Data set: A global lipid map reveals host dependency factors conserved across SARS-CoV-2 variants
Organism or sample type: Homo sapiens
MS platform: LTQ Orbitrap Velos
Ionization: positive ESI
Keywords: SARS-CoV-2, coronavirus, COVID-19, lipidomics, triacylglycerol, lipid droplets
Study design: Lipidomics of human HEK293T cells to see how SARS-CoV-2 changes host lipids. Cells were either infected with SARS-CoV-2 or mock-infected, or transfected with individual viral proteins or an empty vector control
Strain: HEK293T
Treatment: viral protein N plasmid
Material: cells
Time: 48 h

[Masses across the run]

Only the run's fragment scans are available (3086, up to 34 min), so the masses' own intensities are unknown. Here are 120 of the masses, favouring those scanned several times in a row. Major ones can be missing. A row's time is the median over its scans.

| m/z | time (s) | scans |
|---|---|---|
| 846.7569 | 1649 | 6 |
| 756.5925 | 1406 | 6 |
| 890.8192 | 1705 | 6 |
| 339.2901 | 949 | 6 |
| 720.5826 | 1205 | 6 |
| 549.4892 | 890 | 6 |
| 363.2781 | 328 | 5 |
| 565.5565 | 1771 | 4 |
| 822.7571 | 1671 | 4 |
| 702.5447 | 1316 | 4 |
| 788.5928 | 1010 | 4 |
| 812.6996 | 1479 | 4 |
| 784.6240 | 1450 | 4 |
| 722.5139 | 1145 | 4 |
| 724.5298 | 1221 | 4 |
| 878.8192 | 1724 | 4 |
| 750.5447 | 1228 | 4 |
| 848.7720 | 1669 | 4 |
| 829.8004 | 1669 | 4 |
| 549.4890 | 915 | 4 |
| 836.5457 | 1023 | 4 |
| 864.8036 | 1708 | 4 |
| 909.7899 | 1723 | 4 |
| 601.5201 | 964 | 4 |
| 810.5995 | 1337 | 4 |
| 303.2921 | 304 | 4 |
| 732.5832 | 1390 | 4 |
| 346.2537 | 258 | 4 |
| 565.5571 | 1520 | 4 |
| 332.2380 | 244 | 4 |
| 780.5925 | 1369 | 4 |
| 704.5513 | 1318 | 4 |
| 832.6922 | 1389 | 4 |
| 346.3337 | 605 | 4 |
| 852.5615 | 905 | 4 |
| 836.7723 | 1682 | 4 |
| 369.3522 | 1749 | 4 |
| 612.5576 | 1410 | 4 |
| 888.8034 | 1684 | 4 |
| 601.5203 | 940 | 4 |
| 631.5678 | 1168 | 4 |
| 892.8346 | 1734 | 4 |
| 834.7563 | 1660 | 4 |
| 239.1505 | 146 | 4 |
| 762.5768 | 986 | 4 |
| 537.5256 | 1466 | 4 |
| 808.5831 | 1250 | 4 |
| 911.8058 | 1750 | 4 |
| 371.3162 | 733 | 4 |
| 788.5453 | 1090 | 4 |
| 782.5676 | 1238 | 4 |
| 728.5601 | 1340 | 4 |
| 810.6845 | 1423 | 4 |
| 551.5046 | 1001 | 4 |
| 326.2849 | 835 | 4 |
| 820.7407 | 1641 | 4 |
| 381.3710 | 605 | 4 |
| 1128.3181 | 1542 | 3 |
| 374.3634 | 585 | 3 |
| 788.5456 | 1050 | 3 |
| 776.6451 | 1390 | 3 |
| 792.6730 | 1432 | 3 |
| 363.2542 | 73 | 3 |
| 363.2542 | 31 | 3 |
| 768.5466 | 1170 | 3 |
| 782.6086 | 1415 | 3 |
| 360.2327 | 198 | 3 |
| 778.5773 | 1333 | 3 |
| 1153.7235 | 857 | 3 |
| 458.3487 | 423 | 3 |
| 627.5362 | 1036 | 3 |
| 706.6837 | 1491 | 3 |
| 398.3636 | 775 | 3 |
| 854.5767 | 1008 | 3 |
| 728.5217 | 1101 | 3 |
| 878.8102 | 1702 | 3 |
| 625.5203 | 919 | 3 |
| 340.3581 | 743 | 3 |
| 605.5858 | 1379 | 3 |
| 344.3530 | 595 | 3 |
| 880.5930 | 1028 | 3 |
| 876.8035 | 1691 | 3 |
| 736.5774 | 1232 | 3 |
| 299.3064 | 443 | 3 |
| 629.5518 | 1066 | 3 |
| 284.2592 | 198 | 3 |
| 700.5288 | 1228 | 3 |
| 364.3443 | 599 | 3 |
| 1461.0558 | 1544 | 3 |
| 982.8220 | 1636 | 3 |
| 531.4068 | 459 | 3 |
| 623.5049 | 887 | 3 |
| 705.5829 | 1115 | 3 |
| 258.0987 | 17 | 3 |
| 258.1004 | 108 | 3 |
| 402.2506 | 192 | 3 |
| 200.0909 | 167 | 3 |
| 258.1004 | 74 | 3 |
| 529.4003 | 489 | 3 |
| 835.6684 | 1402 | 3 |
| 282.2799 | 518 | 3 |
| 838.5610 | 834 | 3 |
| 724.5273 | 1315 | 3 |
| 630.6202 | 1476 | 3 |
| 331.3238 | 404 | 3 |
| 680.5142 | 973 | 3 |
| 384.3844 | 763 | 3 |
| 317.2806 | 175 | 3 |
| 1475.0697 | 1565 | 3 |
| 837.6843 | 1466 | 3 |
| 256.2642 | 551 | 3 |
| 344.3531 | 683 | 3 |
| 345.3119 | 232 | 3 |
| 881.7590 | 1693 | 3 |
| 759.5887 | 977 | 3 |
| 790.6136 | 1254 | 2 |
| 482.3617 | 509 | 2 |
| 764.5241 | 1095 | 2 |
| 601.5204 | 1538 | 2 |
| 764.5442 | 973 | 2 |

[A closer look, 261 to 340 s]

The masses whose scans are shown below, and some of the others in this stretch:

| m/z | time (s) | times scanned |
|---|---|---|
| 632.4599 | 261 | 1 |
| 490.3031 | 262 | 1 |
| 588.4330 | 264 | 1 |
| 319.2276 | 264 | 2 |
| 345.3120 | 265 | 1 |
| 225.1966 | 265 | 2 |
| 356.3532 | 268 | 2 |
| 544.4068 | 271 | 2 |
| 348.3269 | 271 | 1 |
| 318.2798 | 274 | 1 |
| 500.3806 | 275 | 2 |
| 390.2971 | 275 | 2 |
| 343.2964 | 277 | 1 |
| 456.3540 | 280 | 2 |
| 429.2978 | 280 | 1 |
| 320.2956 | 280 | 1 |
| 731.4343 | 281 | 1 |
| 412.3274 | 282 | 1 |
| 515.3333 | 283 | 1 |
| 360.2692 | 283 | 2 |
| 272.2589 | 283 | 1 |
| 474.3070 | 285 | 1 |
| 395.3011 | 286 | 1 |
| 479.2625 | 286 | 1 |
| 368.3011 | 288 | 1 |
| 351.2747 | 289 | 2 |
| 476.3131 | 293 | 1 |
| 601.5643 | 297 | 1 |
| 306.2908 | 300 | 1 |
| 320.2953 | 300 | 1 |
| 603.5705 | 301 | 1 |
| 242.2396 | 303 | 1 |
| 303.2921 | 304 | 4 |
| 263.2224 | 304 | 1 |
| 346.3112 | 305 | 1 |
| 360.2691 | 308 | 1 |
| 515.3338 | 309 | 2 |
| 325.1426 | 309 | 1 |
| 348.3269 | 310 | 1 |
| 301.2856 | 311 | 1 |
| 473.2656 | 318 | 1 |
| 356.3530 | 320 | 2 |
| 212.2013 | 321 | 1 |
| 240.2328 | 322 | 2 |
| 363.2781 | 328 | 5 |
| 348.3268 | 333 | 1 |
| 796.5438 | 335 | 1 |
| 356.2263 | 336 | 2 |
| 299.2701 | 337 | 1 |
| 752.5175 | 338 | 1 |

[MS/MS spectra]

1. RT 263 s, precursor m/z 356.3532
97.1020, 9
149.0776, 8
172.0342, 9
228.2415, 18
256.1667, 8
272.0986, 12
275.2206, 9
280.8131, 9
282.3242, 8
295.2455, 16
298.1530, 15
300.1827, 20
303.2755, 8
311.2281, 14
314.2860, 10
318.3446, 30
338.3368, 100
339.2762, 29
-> Ion formula probably C22H46NO2+. Some main peaks are unassigned, so the spectrum may be mixed.

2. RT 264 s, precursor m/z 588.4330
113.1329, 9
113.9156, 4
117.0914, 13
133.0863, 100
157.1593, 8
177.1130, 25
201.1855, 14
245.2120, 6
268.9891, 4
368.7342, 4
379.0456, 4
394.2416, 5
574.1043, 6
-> Tentatively CCCCCCCCOCCOCCOCCOCCOCCOCCOCCOCCOCCOCCO (C28H58O11, [M+NH4]+). Estimated probability 0.59.
Fragment ions:
m/z 245.2120 C14H29O3+
m/z 201.1855 C12H25O2+
m/z 177.1130 C8H17O4+
m/z 157.1593 C10H21O+
m/z 133.0863 C6H13O3+
m/z 117.0914 C6H13O2+
m/z 113.1329 C8H17+
Candidates for C28H58O11 [M+NH4]+, with the chance of each:
CCCCCCCCOCCOCCOCCOCCOCCOCCOCCOCCOCCOCCO (59%)
CCCCC(CC)COCCOCCOCCOCCOCCOCCOCCOCCOCCOCCO (5%)
something else (36%)

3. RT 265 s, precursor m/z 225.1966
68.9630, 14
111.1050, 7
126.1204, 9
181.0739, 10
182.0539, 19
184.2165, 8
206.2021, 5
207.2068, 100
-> Likely formula C13H24N2O ([M+H]+, ion C13H25N2O+). Some main peaks are unassigned, so the spectrum may be mixed.

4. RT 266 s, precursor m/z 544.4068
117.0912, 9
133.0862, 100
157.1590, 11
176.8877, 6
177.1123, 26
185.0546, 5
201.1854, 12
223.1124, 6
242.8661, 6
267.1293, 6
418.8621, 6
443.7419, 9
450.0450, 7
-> Tentatively CCCCCCCCOCCOCCOCCOCCOCCOCCOCCOCCOCCO (C26H54O10, [M+NH4]+). Estimated probability 0.52.
Fragment ions:
m/z 223.1124 C16H15O+
m/z 201.1854 C12H25O2+
m/z 177.1123 C8H17O4+
m/z 157.1590 C10H21O+
m/z 133.0862 C6H13O3+
m/z 117.0912 C6H13O2+
Candidates for C26H54O10 [M+NH4]+, with the chance of each:
CCCCCCCCOCCOCCOCCOCCOCCOCCOCCOCCOCCO (52%)
CCCCC(CC)COCCOCCOCCOCCOCCOCCOCCOCCOCCO (6%)
something else (42%)

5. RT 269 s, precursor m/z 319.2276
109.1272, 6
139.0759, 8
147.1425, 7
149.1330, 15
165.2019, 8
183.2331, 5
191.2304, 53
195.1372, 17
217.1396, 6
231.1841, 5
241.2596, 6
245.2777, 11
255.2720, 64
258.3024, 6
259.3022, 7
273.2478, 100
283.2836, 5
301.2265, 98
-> Ion formula probably C20H31O3+. Some main peaks are unassigned, so the spectrum may be mixed.

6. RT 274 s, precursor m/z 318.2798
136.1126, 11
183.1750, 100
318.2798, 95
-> The ion is C21H36NO+. Estimated probability 0.99.
Fragment ions:
m/z 318.2798 C21H36NO+ precursor
m/z 183.1750 C12H23O+
m/z 136.1126 C9H14N+

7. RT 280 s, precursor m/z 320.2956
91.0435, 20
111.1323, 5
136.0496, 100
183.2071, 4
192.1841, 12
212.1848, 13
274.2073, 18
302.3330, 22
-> Ion formula probably C21H38NO+. This scan alone may not settle the call. Some main peaks are unassigned, so the spectrum may be mixed.

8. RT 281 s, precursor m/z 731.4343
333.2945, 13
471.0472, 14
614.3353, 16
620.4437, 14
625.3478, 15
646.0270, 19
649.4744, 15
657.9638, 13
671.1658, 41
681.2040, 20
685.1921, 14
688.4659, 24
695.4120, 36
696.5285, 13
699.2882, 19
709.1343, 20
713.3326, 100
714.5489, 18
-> Ion formula probably C36H63N2O13+. Another ion of the same compound would help confirm this. Some main peaks are unassigned, so the spectrum may be mixed.

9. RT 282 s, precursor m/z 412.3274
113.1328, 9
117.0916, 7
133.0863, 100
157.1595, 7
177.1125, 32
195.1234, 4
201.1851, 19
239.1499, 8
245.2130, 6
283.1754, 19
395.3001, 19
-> Tentatively CCCCCCCCOCCOCCOCCOCCOCCOCCO (C20H42O7, [M+NH4]+). Estimated probability 0.54.
Fragment ions:
m/z 395.3001 C20H43O7+ (NH3 lost)
m/z 283.1754 C12H27O7+
m/z 239.1499 C10H23O6+
m/z 201.1851 C12H25O2+
m/z 195.1234 C8H19O5+
m/z 177.1125 C8H17O4+
m/z 157.1595 C10H21O+
m/z 133.0863 C6H13O3+
m/z 117.0916 C6H13O2+
m/z 113.1328 C8H17+
Candidates for C20H42O7 [M+NH4]+, with the chance of each:
CCCCCCCCOCCOCCOCCOCCOCCOCCO (54%)
something else (46%)

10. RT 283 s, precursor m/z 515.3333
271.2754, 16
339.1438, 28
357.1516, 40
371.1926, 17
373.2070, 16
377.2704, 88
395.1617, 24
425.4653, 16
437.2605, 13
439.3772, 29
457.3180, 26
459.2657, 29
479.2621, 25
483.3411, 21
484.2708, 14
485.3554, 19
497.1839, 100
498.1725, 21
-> Ion formula probably C26H47N2O8+. Another ion of the same compound would help confirm this.

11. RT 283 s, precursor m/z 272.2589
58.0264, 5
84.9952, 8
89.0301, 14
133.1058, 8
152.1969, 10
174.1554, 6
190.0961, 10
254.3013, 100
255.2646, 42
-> The ion is C16H34NO2+. Some main peaks are unassigned, so the spectrum may be mixed.

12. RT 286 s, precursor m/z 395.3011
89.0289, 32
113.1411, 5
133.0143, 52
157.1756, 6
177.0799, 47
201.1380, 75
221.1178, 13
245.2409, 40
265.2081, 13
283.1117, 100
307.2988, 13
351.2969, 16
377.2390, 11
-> Elutes with scan 9, and the two masses fit one molecule, C20H42O7, as [M+NH4]+ there and [M+H]+ here. That would make the ion C20H43O7+.

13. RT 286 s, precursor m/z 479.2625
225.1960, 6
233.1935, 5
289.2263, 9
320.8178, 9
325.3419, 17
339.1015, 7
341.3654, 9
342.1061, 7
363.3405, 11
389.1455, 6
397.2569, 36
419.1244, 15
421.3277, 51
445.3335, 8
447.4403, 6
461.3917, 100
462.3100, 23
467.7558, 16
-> The ion is C24H40NaO8+. Another ion of the same compound would help confirm this. Some main peaks are unassigned, so the spectrum may be mixed.

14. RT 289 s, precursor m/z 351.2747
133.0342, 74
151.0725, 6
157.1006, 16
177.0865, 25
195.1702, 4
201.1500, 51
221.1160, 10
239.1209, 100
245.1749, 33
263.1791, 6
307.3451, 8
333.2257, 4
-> The ion is C18H39O6+. This scan alone may not settle the call. Some main peaks are unassigned, so the spectrum may be mixed.

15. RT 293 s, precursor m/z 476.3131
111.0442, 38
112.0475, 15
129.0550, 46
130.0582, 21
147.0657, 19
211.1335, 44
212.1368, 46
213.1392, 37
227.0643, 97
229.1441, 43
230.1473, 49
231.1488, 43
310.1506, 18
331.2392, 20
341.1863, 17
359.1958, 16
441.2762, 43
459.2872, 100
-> Neutral losses: NH3 to 459.2872, H2O + NH3 to 441.2762. Fragments with one fitting formula: 147.0657 C6H11O4+, 129.0550 C6H9O3+, 111.0442 C6H7O2+. Formula: undetermined. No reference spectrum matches.

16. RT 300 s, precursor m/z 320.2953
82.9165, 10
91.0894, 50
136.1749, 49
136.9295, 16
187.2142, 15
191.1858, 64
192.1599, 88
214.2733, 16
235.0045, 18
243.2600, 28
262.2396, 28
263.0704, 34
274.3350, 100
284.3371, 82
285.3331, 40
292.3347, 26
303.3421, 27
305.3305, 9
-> Ion formula probably C21H38NO+. This scan alone may not settle the call. Some main peaks are unassigned, so the spectrum may be mixed.

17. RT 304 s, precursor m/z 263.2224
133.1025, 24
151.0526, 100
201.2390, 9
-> The ion is C14H31O4+. This scan alone may not settle the call. Some main peaks are unassigned, so the spectrum may be mixed.

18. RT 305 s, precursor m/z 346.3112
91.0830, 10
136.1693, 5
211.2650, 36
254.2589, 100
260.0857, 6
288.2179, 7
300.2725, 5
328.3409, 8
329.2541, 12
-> Ion formula probably C23H40NO+. This scan alone may not settle the call.

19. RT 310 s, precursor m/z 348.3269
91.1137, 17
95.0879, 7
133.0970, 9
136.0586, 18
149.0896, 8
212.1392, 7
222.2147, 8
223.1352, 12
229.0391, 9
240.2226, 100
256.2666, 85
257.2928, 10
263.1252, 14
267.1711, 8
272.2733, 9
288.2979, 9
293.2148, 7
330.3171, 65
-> Ion formula probably C23H42NO+. Some main peaks are unassigned, so the spectrum may be mixed.

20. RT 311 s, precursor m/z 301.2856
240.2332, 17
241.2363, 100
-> Likely formula C17H36N2O2 ([M+H]+, ion C17H37N2O2+). Some main peaks are unassigned, so the spectrum may be mixed.

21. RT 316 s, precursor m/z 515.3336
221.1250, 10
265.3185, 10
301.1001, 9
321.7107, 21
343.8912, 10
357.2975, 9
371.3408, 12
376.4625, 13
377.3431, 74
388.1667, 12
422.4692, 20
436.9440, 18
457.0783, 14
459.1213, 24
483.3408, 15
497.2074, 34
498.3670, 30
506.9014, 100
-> Ion formula probably C26H47N2O8+. Another ion of the same compound would help confirm this. Some main peaks are unassigned, so the spectrum may be mixed.

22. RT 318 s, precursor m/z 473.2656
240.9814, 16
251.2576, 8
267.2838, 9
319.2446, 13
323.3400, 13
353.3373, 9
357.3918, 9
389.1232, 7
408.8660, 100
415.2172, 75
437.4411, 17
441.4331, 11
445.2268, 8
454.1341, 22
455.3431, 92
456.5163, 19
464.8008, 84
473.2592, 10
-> Ion formula probably C26H37N2O6+. This scan alone may not settle the call. Some main peaks are unassigned, so the spectrum may be mixed.

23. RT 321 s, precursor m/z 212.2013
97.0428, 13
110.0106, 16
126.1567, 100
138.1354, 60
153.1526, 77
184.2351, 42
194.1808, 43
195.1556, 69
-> Likely formula C13H25NO ([M+H]+, ion C13H26NO+). Some main peaks are unassigned, so the spectrum may be mixed.

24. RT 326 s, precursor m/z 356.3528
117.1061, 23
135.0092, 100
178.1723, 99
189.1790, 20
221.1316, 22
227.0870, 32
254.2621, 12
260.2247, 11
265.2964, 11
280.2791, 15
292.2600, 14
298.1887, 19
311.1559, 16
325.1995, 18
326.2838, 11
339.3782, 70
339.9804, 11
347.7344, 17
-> Ion formula probably C22H46NO2+. Some main peaks are unassigned, so the spectrum may be mixed.

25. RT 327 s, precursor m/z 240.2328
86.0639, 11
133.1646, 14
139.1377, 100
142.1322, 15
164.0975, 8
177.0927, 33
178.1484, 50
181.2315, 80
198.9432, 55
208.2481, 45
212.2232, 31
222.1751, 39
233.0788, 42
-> Ion formula probably C15H30NO+. This scan alone may not settle the call. Some main peaks are unassigned, so the spectrum may be mixed.

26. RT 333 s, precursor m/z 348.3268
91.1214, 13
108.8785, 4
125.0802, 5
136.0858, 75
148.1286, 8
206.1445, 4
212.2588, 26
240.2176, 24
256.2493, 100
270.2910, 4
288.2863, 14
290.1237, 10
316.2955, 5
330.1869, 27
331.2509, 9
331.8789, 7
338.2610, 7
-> Ion formula probably C23H42NO+. This scan alone may not settle the call. Some main peaks are unassigned, so the spectrum may be mixed.

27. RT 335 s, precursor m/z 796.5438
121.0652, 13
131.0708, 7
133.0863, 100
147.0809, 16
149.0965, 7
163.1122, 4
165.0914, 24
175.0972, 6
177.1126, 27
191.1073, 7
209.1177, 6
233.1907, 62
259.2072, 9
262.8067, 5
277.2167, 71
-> Likely formula C40H74O14 ([M+NH4]+, ion C40H78NO14+). Estimated probability 0.89.
Fragment ions:
m/z 277.2167 C18H29O2+
m/z 259.2072 C18H27O+
m/z 233.1907 C16H25O+
m/z 209.1177 C12H17O3+
m/z 191.1073 C12H15O2+
m/z 177.1126 C8H17O4+
m/z 175.0972 C8H15O4+
m/z 165.0914 C10H13O2+
m/z 163.1122 C11H15O+
m/z 149.0965 C10H13O+
m/z 147.0809 C10H11O+
m/z 133.0863 C6H13O3+
m/z 131.0708 C6H11O3+
m/z 121.0652 C8H9O+
Candidates for C40H74O14 [M+NH4]+, with the chance of each:
Triton X-100.13, CC(C)(C)CC(C)(C)c1ccc(OCCOCCOCCOCCOCCOCCOCCOCCOCCOCCOCCOCCOCCO)cc1 (46%)
CCCCCCCCc1ccc(OCCOCCOCCOCCOCCOCCOCCOCCOCCOCCOCCOCCOCCO)cc1 (13%)
something else (41%)

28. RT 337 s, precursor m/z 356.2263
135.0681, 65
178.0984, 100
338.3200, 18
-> Ion formula probably C19H34NO3S+. This scan alone may not settle the call. Estimated probability 0.73.
Fragment ions:
m/z 178.0984 C11H14O2+•
m/z 135.0681 C8H9NO+•

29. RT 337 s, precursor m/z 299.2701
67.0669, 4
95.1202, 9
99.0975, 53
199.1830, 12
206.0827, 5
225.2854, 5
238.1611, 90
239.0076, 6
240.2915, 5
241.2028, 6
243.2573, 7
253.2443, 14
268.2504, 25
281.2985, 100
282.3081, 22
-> Ion formula probably C17H35N2O2+. This scan alone may not settle the call. Some main peaks are unassigned, so the spectrum may be mixed.

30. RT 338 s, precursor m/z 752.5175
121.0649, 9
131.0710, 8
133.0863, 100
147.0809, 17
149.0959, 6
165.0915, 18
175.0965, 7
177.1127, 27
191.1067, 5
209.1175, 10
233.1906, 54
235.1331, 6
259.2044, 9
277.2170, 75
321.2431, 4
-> Tentatively CC(C)(C)CC(C)(C)c1ccc(OCCOCCOCCOCCOCCOCCOCCOCCOCCOCCOCCOCCO)cc1 or a related isomer (C38H70O13, [M+NH4]+). Estimated probability 0.51.
Fragment ions:
m/z 321.2431 C20H33O3+
m/z 277.2170 C18H29O2+
m/z 235.1331 C14H19O3+
m/z 233.1906 C16H25O+
m/z 209.1175 C12H17O3+
m/z 191.1067 C12H15O2+
m/z 177.1127 C8H17O4+
m/z 175.0965 C8H15O4+
m/z 165.0915 C10H13O2+
m/z 149.0959 C10H13O+
m/z 147.0809 C10H11O+
m/z 133.0863 C6H13O3+
m/z 131.0710 C6H11O3+
m/z 121.0649 C8H9O+
Candidates for C38H70O13 [M+NH4]+, with the chance of each:
CC(C)(C)CC(C)(C)c1ccc(OCCOCCOCCOCCOCCOCCOCCOCCOCCOCCOCCOCCO)cc1 (42%)
CCCCCCCCc1ccc(OCCOCCOCCOCCOCCOCCOCCOCCOCCOCCOCCOCCO)cc1 (17%)
something else (41%)

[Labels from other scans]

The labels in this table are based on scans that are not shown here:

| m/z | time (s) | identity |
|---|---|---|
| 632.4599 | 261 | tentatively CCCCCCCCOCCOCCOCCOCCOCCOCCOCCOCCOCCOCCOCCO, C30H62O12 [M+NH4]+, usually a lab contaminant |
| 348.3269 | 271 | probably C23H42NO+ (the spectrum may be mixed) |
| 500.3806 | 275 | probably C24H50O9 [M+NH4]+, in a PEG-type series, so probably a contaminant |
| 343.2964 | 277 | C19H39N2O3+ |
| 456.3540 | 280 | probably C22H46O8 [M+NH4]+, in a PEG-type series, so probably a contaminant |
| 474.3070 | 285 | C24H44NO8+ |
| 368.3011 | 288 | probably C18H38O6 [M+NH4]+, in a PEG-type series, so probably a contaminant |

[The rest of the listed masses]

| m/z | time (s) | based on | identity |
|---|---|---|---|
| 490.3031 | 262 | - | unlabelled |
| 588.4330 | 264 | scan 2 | tentatively CCCCCCCCOCCOCCOCCOCCOCCOCCOCCOCCOCCOCCO, C28H58O11 [M+NH4]+, usually a lab contaminant |
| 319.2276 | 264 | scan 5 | tentatively C20H31O3+ (the spectrum may be mixed) |
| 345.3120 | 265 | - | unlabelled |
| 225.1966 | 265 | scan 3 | probably C13H24N2O [M+H]+ (the spectrum may be mixed) |
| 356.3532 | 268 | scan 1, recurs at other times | tentatively C22H46NO2+ (the spectrum may be mixed) (perhaps background, or a peak's tail) |
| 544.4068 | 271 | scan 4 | tentatively CCCCCCCCOCCOCCOCCOCCOCCOCCOCCOCCOCCO, C26H54O10 [M+NH4]+, usually a lab contaminant |
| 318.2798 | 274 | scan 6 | C21H36NO+ |
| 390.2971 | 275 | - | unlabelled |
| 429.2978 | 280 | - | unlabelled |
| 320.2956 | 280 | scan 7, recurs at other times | tentatively C21H38NO+ (the spectrum may be mixed) (perhaps background, or a peak's tail) |
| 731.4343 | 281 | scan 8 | tentatively C36H63N2O13+ (the spectrum may be mixed) |
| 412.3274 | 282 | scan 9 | tentatively CCCCCCCCOCCOCCOCCOCCOCCOCCO, C20H42O7 [M+NH4]+, usually a lab contaminant |
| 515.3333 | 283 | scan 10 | tentatively C26H47N2O8+ |
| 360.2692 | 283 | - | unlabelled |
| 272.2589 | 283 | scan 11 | probably C16H34NO2+ (the spectrum may be mixed) |
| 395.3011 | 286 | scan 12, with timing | probably [M+H]+ of the molecule that gives 412.3274 (tentatively CCCCCCCCOCCOCCOCCOCCOCCOCCO), usually a lab contaminant |
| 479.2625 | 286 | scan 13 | probably C24H40NaO8+ (the spectrum may be mixed) |
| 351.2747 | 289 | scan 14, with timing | probably [M+H]+ of the molecule that gives 368.3011 (C18H38O6), in a PEG-type series, so probably a contaminant |
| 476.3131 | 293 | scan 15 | unlabelled |
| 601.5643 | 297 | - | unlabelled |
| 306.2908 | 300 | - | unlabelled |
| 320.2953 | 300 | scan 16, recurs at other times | tentatively C21H38NO+ (the spectrum may be mixed) (perhaps background, or a peak's tail) |
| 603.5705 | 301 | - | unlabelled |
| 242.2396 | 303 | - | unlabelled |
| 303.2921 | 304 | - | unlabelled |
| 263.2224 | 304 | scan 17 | probably C14H31O4+ (the spectrum may be mixed) |
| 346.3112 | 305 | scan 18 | tentatively C23H40NO+ |
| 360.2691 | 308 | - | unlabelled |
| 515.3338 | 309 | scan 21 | tentatively C26H47N2O8+ (the spectrum may be mixed) |
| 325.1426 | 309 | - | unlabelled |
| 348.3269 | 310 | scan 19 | tentatively C23H42NO+ (the spectrum may be mixed) |
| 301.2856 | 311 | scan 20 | probably C17H36N2O2 [M+H]+ (the spectrum may be mixed) |
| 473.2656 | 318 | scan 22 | tentatively C26H37N2O6+ (the spectrum may be mixed) |
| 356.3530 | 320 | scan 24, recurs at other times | tentatively C22H46NO2+ (the spectrum may be mixed) (perhaps background, or a peak's tail) |
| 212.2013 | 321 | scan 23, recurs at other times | probably C13H25NO [M+H]+ (the spectrum may be mixed) (perhaps background, or a peak's tail) |
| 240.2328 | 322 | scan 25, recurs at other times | tentatively C15H30NO+ (the spectrum may be mixed) (perhaps background, or a peak's tail) |
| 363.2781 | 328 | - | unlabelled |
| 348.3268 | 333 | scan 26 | tentatively C23H42NO+ (the spectrum may be mixed) |
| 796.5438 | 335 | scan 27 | probably C40H74O14 [M+NH4]+, in a PEG-type series, so probably a contaminant |
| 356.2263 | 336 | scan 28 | tentatively C19H34NO3S+ |
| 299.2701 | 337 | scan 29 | tentatively C17H35N2O2+ (the spectrum may be mixed) |
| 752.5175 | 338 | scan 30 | tentatively CC(C)(C)CC(C)(C)c1ccc(OCCOCCOCCOCCOCCOCCOCCOCCOCCOCCOCCOCCO)cc1 or an isomer, C38H70O13 [M+NH4]+, usually a lab contaminant |

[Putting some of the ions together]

- At 282 s, 2 masses probably come from one molecule, tentatively CCCCCCCCOCCOCCOCCOCCOCCOCCO (C20H42O7), usually a lab contaminant: 412.3274 [M+NH4]+ and 395.3011 [M+H]+.
- At 288 s, 2 masses probably come from one molecule, C18H38O6, in a PEG-type series, so probably a contaminant: 368.3011 [M+NH4]+ and 351.2747 [M+H]+.